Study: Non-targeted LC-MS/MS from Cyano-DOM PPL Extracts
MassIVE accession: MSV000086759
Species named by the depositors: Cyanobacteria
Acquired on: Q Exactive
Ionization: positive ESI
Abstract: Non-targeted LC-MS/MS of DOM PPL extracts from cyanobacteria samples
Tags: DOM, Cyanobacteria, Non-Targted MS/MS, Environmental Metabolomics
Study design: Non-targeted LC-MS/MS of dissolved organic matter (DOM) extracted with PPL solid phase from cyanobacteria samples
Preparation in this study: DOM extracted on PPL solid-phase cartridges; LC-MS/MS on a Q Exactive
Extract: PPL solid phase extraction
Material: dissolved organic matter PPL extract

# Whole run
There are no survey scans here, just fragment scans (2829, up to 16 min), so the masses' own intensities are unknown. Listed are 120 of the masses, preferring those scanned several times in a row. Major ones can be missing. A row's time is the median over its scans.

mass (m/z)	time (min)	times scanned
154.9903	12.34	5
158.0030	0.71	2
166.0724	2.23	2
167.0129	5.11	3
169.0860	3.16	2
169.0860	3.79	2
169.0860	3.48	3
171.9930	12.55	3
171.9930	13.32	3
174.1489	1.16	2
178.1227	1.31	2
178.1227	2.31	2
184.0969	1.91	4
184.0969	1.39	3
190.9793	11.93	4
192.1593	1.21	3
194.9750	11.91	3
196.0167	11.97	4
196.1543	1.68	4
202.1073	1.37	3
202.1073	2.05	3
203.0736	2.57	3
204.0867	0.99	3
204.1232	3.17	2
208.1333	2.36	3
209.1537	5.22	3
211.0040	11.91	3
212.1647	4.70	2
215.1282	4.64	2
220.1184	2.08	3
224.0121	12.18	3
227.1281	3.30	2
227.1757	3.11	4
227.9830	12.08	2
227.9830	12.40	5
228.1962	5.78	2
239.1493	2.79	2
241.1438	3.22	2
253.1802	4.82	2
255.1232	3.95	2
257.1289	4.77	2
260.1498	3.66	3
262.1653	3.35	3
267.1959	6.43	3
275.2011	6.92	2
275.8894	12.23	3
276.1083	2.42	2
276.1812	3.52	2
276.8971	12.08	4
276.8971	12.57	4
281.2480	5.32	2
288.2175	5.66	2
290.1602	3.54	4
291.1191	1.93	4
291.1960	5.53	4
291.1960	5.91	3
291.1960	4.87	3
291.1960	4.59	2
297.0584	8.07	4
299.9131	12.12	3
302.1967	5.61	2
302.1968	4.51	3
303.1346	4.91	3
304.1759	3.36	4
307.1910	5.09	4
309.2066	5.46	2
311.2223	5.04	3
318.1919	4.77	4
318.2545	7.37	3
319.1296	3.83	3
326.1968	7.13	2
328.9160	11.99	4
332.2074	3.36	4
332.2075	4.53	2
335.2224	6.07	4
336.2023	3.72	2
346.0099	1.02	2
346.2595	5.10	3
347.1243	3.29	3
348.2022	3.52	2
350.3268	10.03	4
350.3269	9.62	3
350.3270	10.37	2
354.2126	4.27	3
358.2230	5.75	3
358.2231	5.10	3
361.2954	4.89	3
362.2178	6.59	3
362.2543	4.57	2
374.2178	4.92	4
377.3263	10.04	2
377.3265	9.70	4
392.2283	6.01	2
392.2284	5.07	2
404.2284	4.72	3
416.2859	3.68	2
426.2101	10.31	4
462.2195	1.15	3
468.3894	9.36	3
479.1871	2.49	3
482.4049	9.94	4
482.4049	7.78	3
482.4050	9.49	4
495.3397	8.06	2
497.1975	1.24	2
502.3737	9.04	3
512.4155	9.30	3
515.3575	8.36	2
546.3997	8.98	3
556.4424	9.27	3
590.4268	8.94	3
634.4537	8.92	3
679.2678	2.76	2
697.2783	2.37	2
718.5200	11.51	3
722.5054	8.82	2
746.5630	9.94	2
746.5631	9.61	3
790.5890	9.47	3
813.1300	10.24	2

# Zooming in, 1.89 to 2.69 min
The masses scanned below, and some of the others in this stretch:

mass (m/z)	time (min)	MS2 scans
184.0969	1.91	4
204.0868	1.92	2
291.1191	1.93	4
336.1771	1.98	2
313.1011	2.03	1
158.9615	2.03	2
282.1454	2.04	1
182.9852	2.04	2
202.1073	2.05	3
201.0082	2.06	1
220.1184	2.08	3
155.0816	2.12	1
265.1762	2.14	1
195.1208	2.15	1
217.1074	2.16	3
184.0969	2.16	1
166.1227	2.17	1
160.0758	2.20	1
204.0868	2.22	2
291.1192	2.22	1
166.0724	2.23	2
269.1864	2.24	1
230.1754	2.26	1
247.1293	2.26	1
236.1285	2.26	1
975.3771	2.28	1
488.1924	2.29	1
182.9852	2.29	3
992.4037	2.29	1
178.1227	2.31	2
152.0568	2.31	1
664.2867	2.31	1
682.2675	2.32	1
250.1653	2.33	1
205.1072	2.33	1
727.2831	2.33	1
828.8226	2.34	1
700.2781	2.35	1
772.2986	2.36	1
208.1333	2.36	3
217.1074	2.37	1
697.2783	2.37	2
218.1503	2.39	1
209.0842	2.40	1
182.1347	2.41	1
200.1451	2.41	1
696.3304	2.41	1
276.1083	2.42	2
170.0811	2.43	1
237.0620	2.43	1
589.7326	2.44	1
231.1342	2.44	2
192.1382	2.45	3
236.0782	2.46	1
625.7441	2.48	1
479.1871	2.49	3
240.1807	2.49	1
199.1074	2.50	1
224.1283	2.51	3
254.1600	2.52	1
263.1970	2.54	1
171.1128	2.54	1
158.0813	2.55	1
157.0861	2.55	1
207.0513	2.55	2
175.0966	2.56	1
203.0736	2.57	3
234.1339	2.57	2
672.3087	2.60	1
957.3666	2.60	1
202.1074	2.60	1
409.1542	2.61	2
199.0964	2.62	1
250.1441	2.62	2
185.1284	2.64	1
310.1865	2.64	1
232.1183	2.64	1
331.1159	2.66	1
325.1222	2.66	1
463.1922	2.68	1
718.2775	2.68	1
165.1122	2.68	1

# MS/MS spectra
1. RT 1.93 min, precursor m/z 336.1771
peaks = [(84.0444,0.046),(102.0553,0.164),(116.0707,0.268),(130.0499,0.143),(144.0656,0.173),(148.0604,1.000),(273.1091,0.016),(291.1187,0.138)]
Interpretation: C13H26N3O7+; most likely C13H22N2O7 as [M+NH4]+. No structure assigned. (p = 0.96). Class: Carboxylic acids and derivatives.
Annotated peaks:
  84.0444 C4H6NO+
  102.0553 C4H8NO2+
  116.0707 C5H10NO2+
  130.0499 C5H8NO3+
  144.0656 C6H10NO3+
  148.0604 C5H10NO4+
  291.1187 C11H19N2O7+ loss of C2H7N

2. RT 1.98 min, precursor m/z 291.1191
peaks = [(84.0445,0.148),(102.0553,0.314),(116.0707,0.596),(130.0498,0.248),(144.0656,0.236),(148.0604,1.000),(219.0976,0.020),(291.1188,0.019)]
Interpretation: Tentatively CC(O)C(=O)NC(C)C(=O)NC(CCC(=O)O)C(=O)O or a related isomer (C11H18N2O7, [M+H]+). (p = 0.69). Class: Carboxylic acids and derivatives.
Annotated peaks:
  84.0445 C4H6NO+
  102.0553 C4H8NO2+
  116.0707 C5H10NO2+
  130.0498 C5H8NO3+
  144.0656 C6H10NO3+
  148.0604 C5H10NO4+
  291.1188 C11H19N2O7+ (precursor)

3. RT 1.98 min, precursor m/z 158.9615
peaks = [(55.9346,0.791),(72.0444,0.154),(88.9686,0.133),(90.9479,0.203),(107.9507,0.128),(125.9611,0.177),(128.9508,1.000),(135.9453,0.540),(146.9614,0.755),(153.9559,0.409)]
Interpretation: Reads as salt cluster ion. (p = 0.80)

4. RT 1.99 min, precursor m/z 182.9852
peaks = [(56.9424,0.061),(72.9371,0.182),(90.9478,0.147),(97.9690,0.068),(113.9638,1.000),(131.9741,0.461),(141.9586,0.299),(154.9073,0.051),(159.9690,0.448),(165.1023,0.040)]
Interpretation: Reads as inorganic or metal-containing ion. (p = 0.80)

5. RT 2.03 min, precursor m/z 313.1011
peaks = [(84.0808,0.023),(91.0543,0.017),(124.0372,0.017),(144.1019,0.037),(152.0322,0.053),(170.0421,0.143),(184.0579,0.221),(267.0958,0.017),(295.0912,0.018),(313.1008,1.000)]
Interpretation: C11H18N2NaO7+; most likely C11H18N2O7 as [M+Na]+. No structure assigned. (p = 0.97). Class: Carboxylic acids and derivatives.
Annotated peaks:
  84.0808 C5H10N+
  91.0543 C7H7+
  124.0372 C4H7NNaO2+
  144.1019 C7H14NO2+
  152.0322 C5H7NNaO3+
  170.0421 C5H9NNaO4+
  184.0579 C6H11NNaO4+
  267.0958 C10H16N2NaO5+ loss of CH2O2
  295.0912 C11H16N2NaO6+ loss of H2O
  313.1008 C11H18N2NaO7+ (precursor)

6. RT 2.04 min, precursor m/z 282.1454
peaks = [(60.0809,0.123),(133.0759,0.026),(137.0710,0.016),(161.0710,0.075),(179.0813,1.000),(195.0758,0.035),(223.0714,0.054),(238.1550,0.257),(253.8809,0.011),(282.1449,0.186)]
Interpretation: Ion formula probably C13H20N3O4+. (p = 0.67).
Annotated peaks:
  60.0809 C3H10N+
  161.0710 C9H9N2O+
  179.0813 C9H11N2O2+
  223.0714 C10H11N2O4+ loss of C3H9N
  238.1550 C12H20N3O2+ loss of CO2
  282.1449 C13H20N3O4+ (precursor)

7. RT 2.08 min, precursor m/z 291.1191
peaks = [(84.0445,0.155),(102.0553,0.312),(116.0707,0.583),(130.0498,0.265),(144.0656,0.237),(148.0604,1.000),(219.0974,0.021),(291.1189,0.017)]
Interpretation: Tentatively CC(O)C(=O)NC(C)C(=O)NC(CCC(=O)O)C(=O)O or a related isomer (C11H18N2O7, [M+H]+). (p = 0.69). Class: Carboxylic acids and derivatives.
Annotated peaks:
  84.0445 C4H6NO+
  102.0553 C4H8NO2+
  116.0707 C5H10NO2+
  130.0498 C5H8NO3+
  144.0656 C6H10NO3+
  148.0604 C5H10NO4+
  291.1189 C11H19N2O7+ (precursor)

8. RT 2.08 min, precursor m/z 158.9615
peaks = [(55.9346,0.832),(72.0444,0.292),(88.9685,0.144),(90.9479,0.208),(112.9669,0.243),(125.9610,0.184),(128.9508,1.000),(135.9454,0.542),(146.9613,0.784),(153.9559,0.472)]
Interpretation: Reads as salt cluster ion. (p = 0.80)

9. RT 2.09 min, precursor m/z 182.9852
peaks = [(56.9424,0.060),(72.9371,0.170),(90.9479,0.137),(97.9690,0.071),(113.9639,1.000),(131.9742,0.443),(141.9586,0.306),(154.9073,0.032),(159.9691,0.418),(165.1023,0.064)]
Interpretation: Reads as inorganic or metal-containing ion. (p = 0.80)

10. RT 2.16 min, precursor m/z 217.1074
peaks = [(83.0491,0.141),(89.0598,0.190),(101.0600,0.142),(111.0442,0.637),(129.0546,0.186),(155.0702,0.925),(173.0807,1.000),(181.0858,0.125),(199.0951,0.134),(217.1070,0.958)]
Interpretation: Tentatively Lactone G (AA-DEG), O=C1CCCCC(=O)OCCOCCO1 or a related isomer (C10H16O5, [M+H]+). (p = 0.61).
Annotated peaks:
  83.0491 C5H7O+
  89.0598 C4H9O2+
  101.0600 C5H9O2+
  111.0442 C6H7O2+
  129.0546 C6H9O3+ loss of C4H8O2
  155.0702 C8H11O3+ loss of C2H6O2
  173.0807 C8H13O4+ loss of C2H4O
  181.0858 C10H13O3+ loss of 2 H2O
  217.1070 C10H17O5+ (precursor)
Chance of each structure for C10H16O5 [M+H]+:
  Lactone G (AA-DEG), O=C1CCCCC(=O)OCCOCCO1, p=0.31
  other, p=0.69

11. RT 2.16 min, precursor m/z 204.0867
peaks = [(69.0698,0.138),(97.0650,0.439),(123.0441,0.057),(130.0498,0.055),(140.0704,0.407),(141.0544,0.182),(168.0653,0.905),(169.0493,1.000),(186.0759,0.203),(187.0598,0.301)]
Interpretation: C8H14NO5+; most likely C8H13NO5 as [M+H]+. No structure assigned. (p = 0.88).
Annotated peaks:
  69.0698 C5H9+
  97.0650 C6H9O+
  123.0441 C7H7O2+
  130.0498 C5H8NO3+ loss of C3H6O2
  140.0704 C7H10NO2+ loss of CH2O2 + H2O
  141.0544 C7H9O3+ loss of CH5NO2
  168.0653 C8H10NO3+ loss of 2 H2O
  169.0493 C8H9O4+ loss of H2O + NH3
  186.0759 C8H12NO4+ loss of H2O
  187.0598 C8H11O5+ loss of NH3

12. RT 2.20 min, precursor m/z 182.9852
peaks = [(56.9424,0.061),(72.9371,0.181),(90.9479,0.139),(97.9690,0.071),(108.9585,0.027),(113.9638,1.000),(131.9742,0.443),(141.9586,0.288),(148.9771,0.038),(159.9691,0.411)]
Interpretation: Reads as inorganic or metal-containing ion. (p = 0.80)

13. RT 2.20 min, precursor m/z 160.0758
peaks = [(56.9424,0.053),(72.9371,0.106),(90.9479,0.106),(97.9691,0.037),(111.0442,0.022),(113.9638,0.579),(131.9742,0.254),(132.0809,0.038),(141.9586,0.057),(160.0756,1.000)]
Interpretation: Ion formula probably C10H10NO+. This spectrum alone may not be enough to confirm it. Some main peaks are unassigned, so the spectrum may be mixed.

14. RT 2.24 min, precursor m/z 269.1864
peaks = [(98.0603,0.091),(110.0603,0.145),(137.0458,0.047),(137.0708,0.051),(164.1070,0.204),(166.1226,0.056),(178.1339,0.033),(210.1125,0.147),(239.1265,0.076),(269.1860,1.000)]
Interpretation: Composition C14H25N2O3+; not identified further. (p = 0.94).
Annotated peaks:
  98.0603 C5H8NO+
  110.0603 C6H8NO+
  137.0708 C7H9N2O+
  164.1070 C10H14NO+
  166.1226 C10H16NO+
  210.1125 C11H16NO3+ loss of C3H9N
  269.1860 C14H25N2O3+ (precursor)

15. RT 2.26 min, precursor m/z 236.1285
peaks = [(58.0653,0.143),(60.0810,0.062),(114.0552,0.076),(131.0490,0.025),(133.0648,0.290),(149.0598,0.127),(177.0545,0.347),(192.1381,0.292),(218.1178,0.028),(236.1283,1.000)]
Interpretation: Composition C13H18NO3+; not identified further. (p = 0.99).
Annotated peaks:
  58.0653 C3H8N+
  60.0810 C3H10N+
  114.0552 C5H8NO2+
  131.0490 C9H7O+
  133.0648 C9H9O+
  149.0598 C9H9O2+ loss of C4H9NO
  177.0545 C10H9O3+ loss of C3H9N
  192.1381 C12H18NO+ loss of CO2
  218.1178 C13H16NO2+ loss of H2O
  236.1283 C13H18NO3+ (precursor)

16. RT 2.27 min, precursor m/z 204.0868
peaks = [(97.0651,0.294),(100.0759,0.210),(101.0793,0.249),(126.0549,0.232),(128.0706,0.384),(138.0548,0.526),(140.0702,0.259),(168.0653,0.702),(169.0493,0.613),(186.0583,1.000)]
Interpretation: Composition C8H14NO5+; not identified further. (p = 0.99).
Annotated peaks:
  97.0651 C6H9O+
  100.0759 C5H10NO+
  126.0549 C6H8NO2+ loss of C2H6O3
  128.0706 C6H10NO2+ loss of C2H4O3
  138.0548 C7H8NO2+
  140.0702 C7H10NO2+ loss of CH2O2 + H2O
  168.0653 C8H10NO3+ loss of 2 H2O
  169.0493 C8H9O4+ loss of H2O + NH3

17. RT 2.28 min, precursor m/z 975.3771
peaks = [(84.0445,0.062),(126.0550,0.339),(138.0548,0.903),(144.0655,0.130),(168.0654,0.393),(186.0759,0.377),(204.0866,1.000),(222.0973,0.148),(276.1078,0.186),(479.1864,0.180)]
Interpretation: Tentatively CC(=O)NC1C(O)OC(CO)C(OC2OC(CO)C(OC3OC(CO)C(OC4OC(CO)C(O)C(OC(C)C(=O)O)C4NC(C)=O)C(O)C3NC(C)=O)C(OC(C)C(=O)O)C2NC(C)=O)C1O or a related isomer (C38H62N4O25, [M+H]+). (p = 0.51). Class: Organooxygen compounds.
Annotated peaks:
  84.0445 C4H6NO+
  126.0550 C6H8NO2+
  138.0548 C7H8NO2+
  144.0655 C6H10NO3+
  168.0654 C8H10NO3+
  186.0759 C8H12NO4+
  204.0866 C8H14NO5+
  222.0973 C8H16NO6+
  276.1078 C11H18NO7+
Chance of each structure for C38H62N4O25 [M+H]+:
  CC(=O)NC1C(O)OC(CO)C(OC2OC(CO)C(OC3OC(CO)C(OC4OC(CO)C(O)C(OC(C)C(=O)O)C4NC(C)=O)C(O)C3NC(C)=O)C(OC(C)C(=O)O)C2NC(C)=O)C1O, p=0.25
  opyranose, CC(=O)NC1C(OC2C(CO)OC(OC3C(CO)OC(OC4C(CO)OC(O)C(NC(C)=O)C4OC(C)C(=O)O)C(NC(C)=O)C3O)C(NC(C)=O)C2OC(C)C(=O)O)OC(CO)C(O)C1O, p=0.20
  CC(=O)NC1C(O)OC(CO)C(OC2OC(CO)C(OC3OC(CO)C(OC4OC(CO)C(O)C(OC(=O)C(C)O)C4NC(C)=O)C(O)C3NC(C)=O)C(OC(=O)C(C)O)C2NC(C)=O)C1O, p=0.09
  other, p=0.46

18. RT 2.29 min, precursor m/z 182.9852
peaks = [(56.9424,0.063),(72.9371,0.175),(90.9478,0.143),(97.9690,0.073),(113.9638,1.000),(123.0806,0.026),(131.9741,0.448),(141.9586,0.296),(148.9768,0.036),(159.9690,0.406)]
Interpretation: Reads as inorganic or metal-containing ion. (p = 0.80)

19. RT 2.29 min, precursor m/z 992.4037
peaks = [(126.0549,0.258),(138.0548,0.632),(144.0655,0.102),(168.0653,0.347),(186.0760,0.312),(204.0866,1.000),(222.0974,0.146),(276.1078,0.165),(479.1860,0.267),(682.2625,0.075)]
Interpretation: Elutes with scan 17, and together they fit one molecule, C38H62N4O25, as [M+H]+ there and [M+NH4]+ here. That would make the ion C38H66N5O25+.
Annotated peaks:
  126.0549 C6H8NO2+
  138.0548 C7H8NO2+
  144.0655 C6H10NO3+
  168.0653 C8H10NO3+
  186.0760 C8H12NO4+
  204.0866 C8H14NO5+
  682.2625 C22H44N5O19+
Chance of each structure:
  CC(=O)NC1C(O)OC(CO)C(OC2OC(CO)C(OC3OC(CO)C(OC4OC(CO)C(OC5OC(CO)C(O)C(O)C5N)C(O)C4NC(C)=O)C(O)C3NC(C)=O)C(O)C2NC(C)=O)C1O as [M+H]+, p=0.26
  CC(=O)NC1C(O)OC(CO)C(OC2OC(CO)C(O)C(OC3OC(CO)C(O)C(OC4OC(CO)C(O)C(OC5OC(CO)C(O)C(O)C5N)C4NC(C)=O)C3NC(C)=O)C2NC(C)=O)C1O as [M+H]+, p=0.17
  CC(=O)NC1C(O)OC(CO)C(OC2OC(CO)C(OC3OC(CO)C(OC4OC(CO)C(O)C(OC(C)C(=O)O)C4NC(C)=O)C(O)C3NC(C)=O)C(OC(C)C(=O)O)C2NC(C)=O)C1O as [M+NH4]+, p=0.10
  CC(=O)NC1C(O)OC(CO)C(OC2OC(CO)C(OC3CC(OCC(N)=O)C(OC4OC(CO)C(OC5OC(CO)C(O)C(O)C5N)C(O)C4NC(C)=O)C(CO)O3)C(O)C2NC(C)=O)C1O as [M+H]+, p=0.08
  opyranose, CC(=O)NC1C(OC2C(CO)OC(OC3C(CO)OC(OC4C(CO)OC(O)C(NC(C)=O)C4OC(C)C(=O)O)C(NC(C)=O)C3O)C(NC(C)=O)C2OC(C)C(=O)O)OC(CO)C(O)C1O as [M+NH4]+, p=0.05
  other, p=0.34

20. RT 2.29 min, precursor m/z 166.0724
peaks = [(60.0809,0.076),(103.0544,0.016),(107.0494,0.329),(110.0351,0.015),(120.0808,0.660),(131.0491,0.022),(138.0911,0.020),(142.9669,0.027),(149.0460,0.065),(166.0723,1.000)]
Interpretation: Ion formula probably C6H8N5O+.

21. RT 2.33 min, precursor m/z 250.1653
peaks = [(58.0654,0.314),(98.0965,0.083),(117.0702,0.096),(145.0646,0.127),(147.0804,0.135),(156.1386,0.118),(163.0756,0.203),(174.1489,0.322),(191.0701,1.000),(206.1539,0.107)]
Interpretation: Ion formula probably C11H24NO5+. This scan alone may not settle the call.

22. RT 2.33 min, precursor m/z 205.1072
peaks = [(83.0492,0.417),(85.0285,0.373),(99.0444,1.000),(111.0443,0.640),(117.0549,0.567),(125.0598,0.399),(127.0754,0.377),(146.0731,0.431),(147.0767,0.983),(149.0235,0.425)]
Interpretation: C9H17O5+; most likely C9H16O5 as [M+H]+. No structure assigned. (p = 0.92). Class: Organooxygen compounds.
Annotated peaks:
  83.0492 C5H7O+
  85.0285 C4H5O2+
  99.0444 C5H7O2+
  111.0443 C6H7O2+
  117.0549 C5H9O3+ loss of C4H8O2
  125.0598 C7H9O2+
  127.0754 C7H11O2+ loss of C2H6O3
Chance of each structure for C9H16O5 [M+H]+:
  CC(=O)CC1OC(C)C(O)C(O)C1O, p=0.16
  other, p=0.84

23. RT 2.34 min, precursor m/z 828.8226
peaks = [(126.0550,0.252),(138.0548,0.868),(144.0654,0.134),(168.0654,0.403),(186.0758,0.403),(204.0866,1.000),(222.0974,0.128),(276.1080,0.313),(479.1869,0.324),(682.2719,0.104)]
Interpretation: By mass alone: 144.0654 C6H10NO3+, 126.0550 C6H8NO2+.

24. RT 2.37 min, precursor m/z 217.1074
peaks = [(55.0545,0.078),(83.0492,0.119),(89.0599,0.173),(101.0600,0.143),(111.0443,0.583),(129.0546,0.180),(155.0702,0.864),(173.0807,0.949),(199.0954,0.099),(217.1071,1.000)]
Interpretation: Tentatively Lactone G (AA-DEG), O=C1CCCCC(=O)OCCOCCO1 or a related isomer (C10H16O5, [M+H]+). (p = 0.61).
Annotated peaks:
  55.0545 C4H7+
  83.0492 C5H7O+
  89.0599 C4H9O2+
  101.0600 C5H9O2+
  111.0443 C6H7O2+
  129.0546 C6H9O3+ loss of C4H8O2
  155.0702 C8H11O3+ loss of C2H6O2
  173.0807 C8H13O4+ loss of C2H4O
  217.1071 C10H17O5+ (precursor)
Chance of each structure for C10H16O5 [M+H]+:
  Lactone G (AA-DEG), O=C1CCCCC(=O)OCCOCCO1, p=0.31
  other, p=0.69

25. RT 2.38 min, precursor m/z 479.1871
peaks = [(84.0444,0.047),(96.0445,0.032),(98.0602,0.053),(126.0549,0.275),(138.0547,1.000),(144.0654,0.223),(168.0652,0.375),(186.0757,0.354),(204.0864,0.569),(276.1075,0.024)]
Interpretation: Composition C19H31N2O12+; not identified further. (p = 1.00). Class: Organooxygen compounds.
Annotated peaks:
  84.0444 C4H6NO+
  98.0602 C5H8NO+
  126.0549 C6H8NO2+
  138.0547 C7H8NO2+
  144.0654 C6H10NO3+
  168.0652 C8H10NO3+
  186.0757 C8H12NO4+
  204.0864 C8H14NO5+

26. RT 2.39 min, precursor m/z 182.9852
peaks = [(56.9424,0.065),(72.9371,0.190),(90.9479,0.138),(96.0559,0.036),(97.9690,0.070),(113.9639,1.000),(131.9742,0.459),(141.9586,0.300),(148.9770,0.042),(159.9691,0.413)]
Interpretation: Reads as inorganic or metal-containing ion. (p = 0.80)

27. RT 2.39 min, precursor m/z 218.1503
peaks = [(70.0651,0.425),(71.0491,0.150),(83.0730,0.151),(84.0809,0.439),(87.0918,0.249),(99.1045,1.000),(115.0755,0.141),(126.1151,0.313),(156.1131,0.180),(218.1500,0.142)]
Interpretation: Ion formula probably C9H20N3O3+. (p = 0.55).
Annotated peaks:
  70.0651 C4H8N+
  71.0491 C4H7O+
  84.0809 C5H10N+
  87.0918 C4H11N2+
  115.0755 C6H11O2+
  156.1131 C7H14N3O+ loss of C2H6O2
  218.1500 C9H20N3O3+ (precursor)

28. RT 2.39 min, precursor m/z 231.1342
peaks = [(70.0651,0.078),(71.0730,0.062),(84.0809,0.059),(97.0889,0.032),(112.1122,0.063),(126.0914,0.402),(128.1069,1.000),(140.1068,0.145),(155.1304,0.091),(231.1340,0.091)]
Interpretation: C10H19N2O4+; most likely C10H18N2O4 as [M+H]+. No structure assigned. (p = 0.80).
Annotated peaks:
  70.0651 C4H8N+
  84.0809 C5H10N+
  112.1122 C7H14N+
  126.0914 C7H12NO+
  128.1069 C7H14NO+
  140.1068 C8H14NO+ loss of C2H5NO3
  231.1340 C10H19N2O4+ (precursor)

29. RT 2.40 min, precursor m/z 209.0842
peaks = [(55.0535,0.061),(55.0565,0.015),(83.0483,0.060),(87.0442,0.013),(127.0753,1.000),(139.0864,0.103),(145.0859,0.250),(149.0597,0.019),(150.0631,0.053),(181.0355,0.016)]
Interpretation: Candidate ion formulas, none certain: C8H17O4S+, score 0.84. The first would be C8H16O4S as [M+H]+. Assuming C8H17O4S+: assigned product ions: 145.0859 C7H13O3+, 127.0753 C7H11O2+, 83.0483 C5H7O+, 55.0535 C4H7+.

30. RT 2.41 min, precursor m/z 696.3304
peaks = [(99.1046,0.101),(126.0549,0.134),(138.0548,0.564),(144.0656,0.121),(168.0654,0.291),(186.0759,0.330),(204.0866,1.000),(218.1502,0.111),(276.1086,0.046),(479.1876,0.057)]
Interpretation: Ion formula probably C28H50N5O15+. (p = 0.64).
Annotated peaks:
  126.0549 C6H8NO2+
  138.0548 C7H8NO2+
  144.0656 C6H10NO3+
  168.0654 C8H10NO3+
  186.0759 C8H12NO4+
  204.0866 C8H14NO5+
  218.1502 C9H20N3O3+
  479.1876 C19H31N2O12+

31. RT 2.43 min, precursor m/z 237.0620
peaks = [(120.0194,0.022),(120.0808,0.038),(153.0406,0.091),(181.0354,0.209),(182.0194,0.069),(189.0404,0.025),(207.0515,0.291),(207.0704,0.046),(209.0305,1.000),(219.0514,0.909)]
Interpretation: C9H9N4O4+; most likely C9H8N4O4 as [M+H]+. No structure assigned. (p = 0.97). Class: Pteridines and derivatives.
Annotated peaks:
  153.0406 C5H5N4O2+ loss of C4H4O2
  181.0354 C6H5N4O3+ loss of C3H4O
  182.0194 C6H4N3O4+ loss of C3H5N
  207.0515 C8H7N4O3+ loss of CH2O
  209.0305 C7H5N4O4+ loss of C2H4
  219.0514 C9H7N4O3+ loss of H2O

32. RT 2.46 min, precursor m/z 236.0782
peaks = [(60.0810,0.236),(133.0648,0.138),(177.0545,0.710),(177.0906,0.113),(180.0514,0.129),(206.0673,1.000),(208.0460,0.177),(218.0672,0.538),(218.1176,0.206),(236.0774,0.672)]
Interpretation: C9H10N5O3+; most likely C9H9N5O3 as [M+H]+. No structure assigned. (p = 0.98). Class: Pteridines and derivatives.
Annotated peaks:
  180.0514 C6H6N5O2+ loss of C3H4O
  206.0673 C8H8N5O2+ loss of CH2O
  208.0460 C7H6N5O3+ loss of C2H4
  218.0672 C9H8N5O2+ loss of H2O
  236.0774 C9H10N5O3+ (precursor)

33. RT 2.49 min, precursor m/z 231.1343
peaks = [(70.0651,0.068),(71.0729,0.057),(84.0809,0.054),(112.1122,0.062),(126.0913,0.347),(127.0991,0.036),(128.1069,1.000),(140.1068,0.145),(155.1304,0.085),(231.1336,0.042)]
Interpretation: C10H19N2O4+; most likely C10H18N2O4 as [M+H]+. No structure assigned. (p = 0.80).
Annotated peaks:
  70.0651 C4H8N+
  84.0809 C5H10N+
  112.1122 C7H14N+
  126.0913 C7H12NO+
  128.1069 C7H14NO+
  140.1068 C8H14NO+ loss of C2H5NO3
  231.1336 C10H19N2O4+ (precursor)

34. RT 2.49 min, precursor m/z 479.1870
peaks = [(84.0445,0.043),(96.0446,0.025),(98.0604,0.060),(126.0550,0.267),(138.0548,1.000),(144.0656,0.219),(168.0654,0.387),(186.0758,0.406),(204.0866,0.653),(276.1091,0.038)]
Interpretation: [M+H-H2O]+ of C19H32N2O13; probably (NAG)(NAM)-None, CC(=O)NC1C(OC2C(CO)OC(O)C(NC(C)=O)C2OC(C)C(=O)O)OC(CO)C(O)C1O or a near isomer. (p = 0.82). Class: Organooxygen compounds.
Annotated peaks:
  84.0445 C4H6NO+
  98.0604 C5H8NO+
  126.0550 C6H8NO2+
  138.0548 C7H8NO2+
  144.0656 C6H10NO3+
  168.0654 C8H10NO3+
  186.0758 C8H12NO4+
  204.0866 C8H14NO5+
Chance of each structure:
  (NAG)(NAM)-None, CC(=O)NC1C(OC2C(CO)OC(O)C(NC(C)=O)C2OC(C)C(=O)O)OC(CO)C(O)C1O as [M+H-H2O]+, p=0.48
  (NAG)(anNAM)-None, CC(=O)NC1C(OC2C3COC(O3)C(NC(C)=O)C2OC(C)C(=O)O)OC(CO)C(O)C1O as [M+H]+, p=0.07
  beta-MurNAc-(1->4)-GlcpNAc, CC(=O)NC1C(O)OC(CO)C(OC2OC(CO)C(O)C(OC(C)C(=O)O)C2NC(C)=O)C1O as [M+H-H2O]+, p=0.07
  CC(=O)NC1C(OC(=O)C(C)OC2C(O)C(CO)OC(O)C2NC(C)=O)OC(CO)C(O)C1O as [M+H-H2O]+, p=0.03
  other, p=0.35

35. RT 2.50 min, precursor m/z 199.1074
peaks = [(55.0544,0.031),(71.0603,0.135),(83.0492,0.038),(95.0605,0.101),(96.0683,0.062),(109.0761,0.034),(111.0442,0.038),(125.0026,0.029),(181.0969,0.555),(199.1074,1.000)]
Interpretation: Ion formula probably C9H15N2O3+. (p = 0.65).
Annotated peaks:
  55.0544 C4H7+
  71.0603 C3H7N2+
  83.0492 C5H7O+
  95.0605 C5H7N2+
  109.0761 C6H9N2+ loss of C3H6O3
  111.0442 C6H7O2+ loss of C3H8N2O
  181.0969 C9H13N2O2+ loss of H2O
  199.1074 C9H15N2O3+ (precursor)

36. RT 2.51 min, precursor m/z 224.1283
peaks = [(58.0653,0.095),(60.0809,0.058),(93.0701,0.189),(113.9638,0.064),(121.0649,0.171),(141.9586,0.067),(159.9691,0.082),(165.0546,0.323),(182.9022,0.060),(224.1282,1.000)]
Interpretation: Composition C12H18NO3+; not identified further. (p = 1.00).
Annotated peaks:
  58.0653 C3H8N+
  60.0809 C3H10N+
  93.0701 C7H9+
  121.0649 C8H9O+
  165.0546 C9H9O3+ loss of C3H9N
  224.1282 C12H18NO3+ (precursor)

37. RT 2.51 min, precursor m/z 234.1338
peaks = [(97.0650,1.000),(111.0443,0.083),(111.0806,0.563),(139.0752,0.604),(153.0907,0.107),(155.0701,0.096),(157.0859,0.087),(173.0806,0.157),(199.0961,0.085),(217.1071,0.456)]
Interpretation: Composition C10H20NO5+; not identified further. (p = 1.00).
Annotated peaks:
  97.0650 C6H9O+
  111.0443 C6H7O2+
  111.0806 C7H11O+
  139.0752 C8H11O2+
  153.0907 C9H13O2+
  155.0701 C8H11O3+
  157.0859 C8H13O3+ loss of C2H7NO2
  173.0806 C8H13O4+ loss of C2H7NO
  199.0961 C10H15O4+ loss of H2O + NH3
  217.1071 C10H17O5+ loss of NH3

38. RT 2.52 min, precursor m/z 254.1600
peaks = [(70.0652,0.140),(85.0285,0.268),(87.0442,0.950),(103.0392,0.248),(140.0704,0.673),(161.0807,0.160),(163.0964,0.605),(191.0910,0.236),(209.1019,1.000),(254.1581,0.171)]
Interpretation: Composition C10H24NO6+; not identified further. (p = 0.99).
Annotated peaks:
  85.0285 C4H5O2+
  87.0442 C4H7O2+
  103.0392 C4H7O3+
  161.0807 C7H13O4+
  163.0964 C7H15O4+ loss of C3H9NO2
  191.0910 C8H15O5+
  209.1019 C8H17O6+ loss of C2H7N
  254.1581 C10H24NO6+ (precursor)

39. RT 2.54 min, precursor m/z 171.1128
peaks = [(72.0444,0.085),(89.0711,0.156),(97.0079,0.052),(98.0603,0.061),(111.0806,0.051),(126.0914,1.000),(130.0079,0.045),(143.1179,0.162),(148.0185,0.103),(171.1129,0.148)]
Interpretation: Composition C8H15N2O2+; not identified further. (p = 1.00).
Annotated peaks:
  72.0444 C3H6NO+ loss of C5H9NO
  89.0711 C3H9N2O+ loss of C5H6O
  98.0603 C5H8NO+ loss of C3H7NO
  111.0806 C7H11O+ loss of CH4N2O
  126.0914 C7H12NO+ loss of CH3NO
  143.1179 C7H15N2O+ loss of CO
  171.1129 C8H15N2O2+ (precursor)
Chance of each structure for C8H14N2O2 [M+H]+:
  Levetiracetam, CCC(C(N)=O)N1CCCC1=O, p=0.10
  N-(3-formamidopropyl)but-2-enamide, CC=CC(=O)NCCCNC=O, p=0.03
  other, p=0.87

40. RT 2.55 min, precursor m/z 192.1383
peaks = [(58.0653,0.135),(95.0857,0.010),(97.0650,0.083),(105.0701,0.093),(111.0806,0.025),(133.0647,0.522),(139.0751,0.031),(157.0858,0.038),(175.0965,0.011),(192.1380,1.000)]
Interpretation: Composition C12H18NO+; not identified further. (p = 0.98).
Annotated peaks:
  58.0653 C3H8N+
  97.0650 C6H9O+ loss of C6H9N
  105.0701 C8H9+ loss of C4H9NO
  111.0806 C7H11O+ loss of C5H7N
  133.0647 C9H9O+ loss of C3H9N
  192.1380 C12H18NO+ (precursor)
Chance of each structure for C12H18NO [M]+:
  (4-acetylphenyl)methyl-trimethylazanium, CC(=O)c1ccc(C[N+](C)(C)C)cc1, p=0.40
  trimethyl-(2-oxo-1-phenylpropyl)azanium, CC(=O)C(c1ccccc1)[N+](C)(C)C, p=0.04
  other, p=0.56

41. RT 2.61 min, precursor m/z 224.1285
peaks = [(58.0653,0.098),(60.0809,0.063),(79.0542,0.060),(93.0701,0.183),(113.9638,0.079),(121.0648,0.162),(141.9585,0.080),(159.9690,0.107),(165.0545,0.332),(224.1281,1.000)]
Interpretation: Composition C12H18NO3+; not identified further. (p = 1.00).
Annotated peaks:
  58.0653 C3H8N+
  60.0809 C3H10N+
  79.0542 C6H7+
  93.0701 C7H9+
  121.0648 C8H9O+
  165.0545 C9H9O3+ loss of C3H9N
  224.1281 C12H18NO3+ (precursor)

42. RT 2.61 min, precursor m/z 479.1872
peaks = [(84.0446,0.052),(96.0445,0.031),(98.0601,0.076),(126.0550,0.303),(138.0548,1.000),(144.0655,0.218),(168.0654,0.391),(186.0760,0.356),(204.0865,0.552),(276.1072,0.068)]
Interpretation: Composition C19H31N2O12+; not identified further. (p = 1.00). Class: Organooxygen compounds.
Annotated peaks:
  84.0446 C4H6NO+
  98.0601 C5H8NO+
  126.0550 C6H8NO2+
  138.0548 C7H8NO2+
  144.0655 C6H10NO3+
  168.0654 C8H10NO3+
  186.0760 C8H12NO4+
  204.0865 C8H14NO5+
  276.1072 C11H18NO7+

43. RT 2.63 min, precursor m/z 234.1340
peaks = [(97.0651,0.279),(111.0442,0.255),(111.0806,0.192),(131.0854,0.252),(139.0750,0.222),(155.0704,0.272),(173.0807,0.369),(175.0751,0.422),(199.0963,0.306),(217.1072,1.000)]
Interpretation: C10H20NO5+; most likely C10H16O5 as [M+NH4]+. No structure assigned. (p = 0.97).
Annotated peaks:
  97.0651 C6H9O+
  111.0442 C6H7O2+
  111.0806 C7H11O+
  139.0750 C8H11O2+
  155.0704 C8H11O3+
  173.0807 C8H13O4+ loss of C2H7NO
  199.0963 C10H15O4+ loss of H2O + NH3
  217.1072 C10H17O5+ loss of NH3

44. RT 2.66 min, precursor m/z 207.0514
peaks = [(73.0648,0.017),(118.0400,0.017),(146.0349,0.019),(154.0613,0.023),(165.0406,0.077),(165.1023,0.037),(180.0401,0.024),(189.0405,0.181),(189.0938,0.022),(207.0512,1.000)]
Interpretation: C8H7N4O3+; most likely C8H6N4O3 as [M+H]+. No structure assigned. (p = 0.87).
Annotated peaks:
  118.0400 C6H4N3+ loss of C2H3NO3
  146.0349 C7H4N3O+ loss of CH3NO2
  165.0406 C6H5N4O2+ loss of C2H2O
  180.0401 C7H6N3O3+ loss of HCN
  189.0405 C8H5N4O2+ loss of H2O
  207.0512 C8H7N4O3+ (precursor)

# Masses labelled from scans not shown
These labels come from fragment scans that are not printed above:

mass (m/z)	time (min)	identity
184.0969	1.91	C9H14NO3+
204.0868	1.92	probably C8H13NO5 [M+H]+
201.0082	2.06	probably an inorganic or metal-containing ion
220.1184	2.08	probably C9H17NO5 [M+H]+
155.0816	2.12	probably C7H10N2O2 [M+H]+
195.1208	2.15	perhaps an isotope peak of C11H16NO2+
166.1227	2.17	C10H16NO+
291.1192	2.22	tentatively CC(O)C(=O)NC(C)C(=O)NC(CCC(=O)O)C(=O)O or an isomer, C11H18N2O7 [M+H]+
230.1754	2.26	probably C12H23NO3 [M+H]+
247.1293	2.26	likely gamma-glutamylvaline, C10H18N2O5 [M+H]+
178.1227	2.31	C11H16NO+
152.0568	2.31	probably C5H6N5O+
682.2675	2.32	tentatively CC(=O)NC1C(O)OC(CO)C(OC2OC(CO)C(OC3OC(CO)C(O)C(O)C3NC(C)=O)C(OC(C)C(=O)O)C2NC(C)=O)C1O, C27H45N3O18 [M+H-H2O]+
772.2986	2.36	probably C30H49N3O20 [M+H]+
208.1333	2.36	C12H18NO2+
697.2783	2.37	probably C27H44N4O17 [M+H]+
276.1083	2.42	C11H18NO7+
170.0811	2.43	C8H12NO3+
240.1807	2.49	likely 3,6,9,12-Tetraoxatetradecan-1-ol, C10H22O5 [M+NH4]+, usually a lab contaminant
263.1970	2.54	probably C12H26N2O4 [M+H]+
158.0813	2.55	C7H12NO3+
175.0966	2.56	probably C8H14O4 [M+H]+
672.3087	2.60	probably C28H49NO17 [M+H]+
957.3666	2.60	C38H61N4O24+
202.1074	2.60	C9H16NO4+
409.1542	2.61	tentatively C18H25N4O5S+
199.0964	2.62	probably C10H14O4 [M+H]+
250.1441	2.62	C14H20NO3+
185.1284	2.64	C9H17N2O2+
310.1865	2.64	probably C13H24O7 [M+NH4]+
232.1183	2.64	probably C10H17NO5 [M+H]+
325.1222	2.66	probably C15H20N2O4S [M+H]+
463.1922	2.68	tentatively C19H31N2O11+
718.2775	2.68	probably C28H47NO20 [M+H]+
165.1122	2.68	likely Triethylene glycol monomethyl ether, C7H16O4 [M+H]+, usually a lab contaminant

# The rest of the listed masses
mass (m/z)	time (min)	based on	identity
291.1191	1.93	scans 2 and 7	tentatively CC(O)C(=O)NC(C)C(=O)NC(CCC(=O)O)C(=O)O or an isomer, C11H18N2O7 [M+H]+
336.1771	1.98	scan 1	probably C13H22N2O7 [M+NH4]+
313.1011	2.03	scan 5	probably C11H18N2O7 [M+Na]+
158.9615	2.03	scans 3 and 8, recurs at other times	probably a salt cluster ion (perhaps background, or a peak's tail)
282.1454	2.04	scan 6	tentatively C13H20N3O4+
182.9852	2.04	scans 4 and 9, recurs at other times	probably an inorganic or metal-containing ion (perhaps background, or a peak's tail)
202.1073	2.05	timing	probably [M+H-H2O]+ of the molecule that gives 220.1184 (C9H17NO5)
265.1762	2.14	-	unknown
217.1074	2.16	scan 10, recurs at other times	tentatively Lactone G (AA-DEG) or an isomer, C10H16O5 [M+H]+, usually a lab contaminant (perhaps background, or a peak's tail)
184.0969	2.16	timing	probably [M+H-2H2O]+ of the molecule that gives 220.1184 (C9H17NO5)
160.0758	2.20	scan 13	tentatively C10H10NO+ (the spectrum may be mixed)
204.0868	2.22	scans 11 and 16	probably C8H13NO5 [M+H]+
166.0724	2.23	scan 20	tentatively C6H8N5O+
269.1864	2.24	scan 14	C14H25N2O3+
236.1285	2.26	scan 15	C13H18NO3+
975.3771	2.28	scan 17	tentatively CC(=O)NC1C(O)OC(CO)C(OC2OC(CO)C(OC3OC(CO)C(OC4OC(CO)C(O)C(OC(C)C(=O)O)C4NC(C)=O)C(O)C3NC(C)=O)C(OC(C)C(=O)O)C2NC(C)=O)C1O or an isomer, C38H62N4O25 [M+H]+
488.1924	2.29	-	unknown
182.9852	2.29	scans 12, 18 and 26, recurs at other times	probably an inorganic or metal-containing ion (perhaps background, or a peak's tail)
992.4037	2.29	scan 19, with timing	probably [M+NH4]+ of the molecule that gives 975.3771 (C38H62N4O25)
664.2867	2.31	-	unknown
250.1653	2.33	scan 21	tentatively C11H24NO5+
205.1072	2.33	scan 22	probably C9H16O5 [M+H]+
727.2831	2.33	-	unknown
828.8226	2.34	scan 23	unknown
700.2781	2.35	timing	probably [M+H]+ of the molecule that gives 682.2675 (C27H45N3O18)
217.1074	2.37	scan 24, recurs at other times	tentatively Lactone G (AA-DEG) or an isomer, C10H16O5 [M+H]+, usually a lab contaminant (perhaps background, or a peak's tail)
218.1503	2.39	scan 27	tentatively C9H20N3O3+
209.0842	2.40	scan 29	unknown
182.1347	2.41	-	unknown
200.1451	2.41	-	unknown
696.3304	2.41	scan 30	tentatively C28H50N5O15+
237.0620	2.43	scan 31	probably C9H8N4O4 [M+H]+
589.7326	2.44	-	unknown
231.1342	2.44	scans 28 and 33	probably C10H18N2O4 [M+H]+
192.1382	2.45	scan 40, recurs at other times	C12H18NO+ (perhaps background, or a peak's tail)
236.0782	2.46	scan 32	probably C9H9N5O3 [M+H]+
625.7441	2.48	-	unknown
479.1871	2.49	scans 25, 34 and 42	likely (NAG)(NAM)-None or an isomer, C19H32N2O13 [M+H-H2O]+
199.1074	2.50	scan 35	tentatively C9H15N2O3+
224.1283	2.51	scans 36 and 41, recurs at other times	C12H18NO3+ (perhaps background, or a peak's tail)
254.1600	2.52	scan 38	C10H24NO6+
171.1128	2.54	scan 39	C8H15N2O2+
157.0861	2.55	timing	probably [M+H-H2O]+ of the molecule that gives 175.0966 (C8H14O4)
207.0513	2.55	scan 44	probably C8H6N4O3 [M+H]+
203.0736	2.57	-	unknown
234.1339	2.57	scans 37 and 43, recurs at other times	probably C10H16O5 [M+NH4]+ (perhaps background, or a peak's tail)
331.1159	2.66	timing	probably [M+K]+ of the molecule that gives 310.1865 (C13H24O7)

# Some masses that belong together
- At 2.08 min, 3 masses probably come from one molecule, C9H17NO5: 220.1184 [M+H]+, 202.1073 [M+H-H2O]+ and 184.0969 [M+H-2H2O]+.
- At 2.28 min, 2 masses probably come from one molecule, tentatively CC(=O)NC1C(O)OC(CO)C(OC2OC(CO)C(OC3OC(CO)C(OC4OC(CO)C(O)C(OC(C)C(=O)O)C4NC(C)=O)C(O)C3NC(C)=O)C(OC(C)C(=O)O)C2NC(C)=O)C1O or an isomer (C38H62N4O25): 975.3771 [M+H]+ and 992.4037 [M+NH4]+.
- At 2.32 min, 2 masses probably come from one molecule, tentatively CC(=O)NC1C(O)OC(CO)C(OC2OC(CO)C(OC3OC(CO)C(O)C(O)C3NC(C)=O)C(OC(C)C(=O)O)C2NC(C)=O)C1O (C27H45N3O18): 682.2675 [M+H-H2O]+ and 700.2781 [M+H]+.
- At 2.56 min, 2 masses probably come from one molecule, C8H14O4: 175.0966 [M+H]+ and 157.0861 [M+H-H2O]+.
- At 2.64 min, 2 masses probably come from one molecule, C13H24O7: 310.1865 [M+NH4]+ and 331.1159 [M+K]+.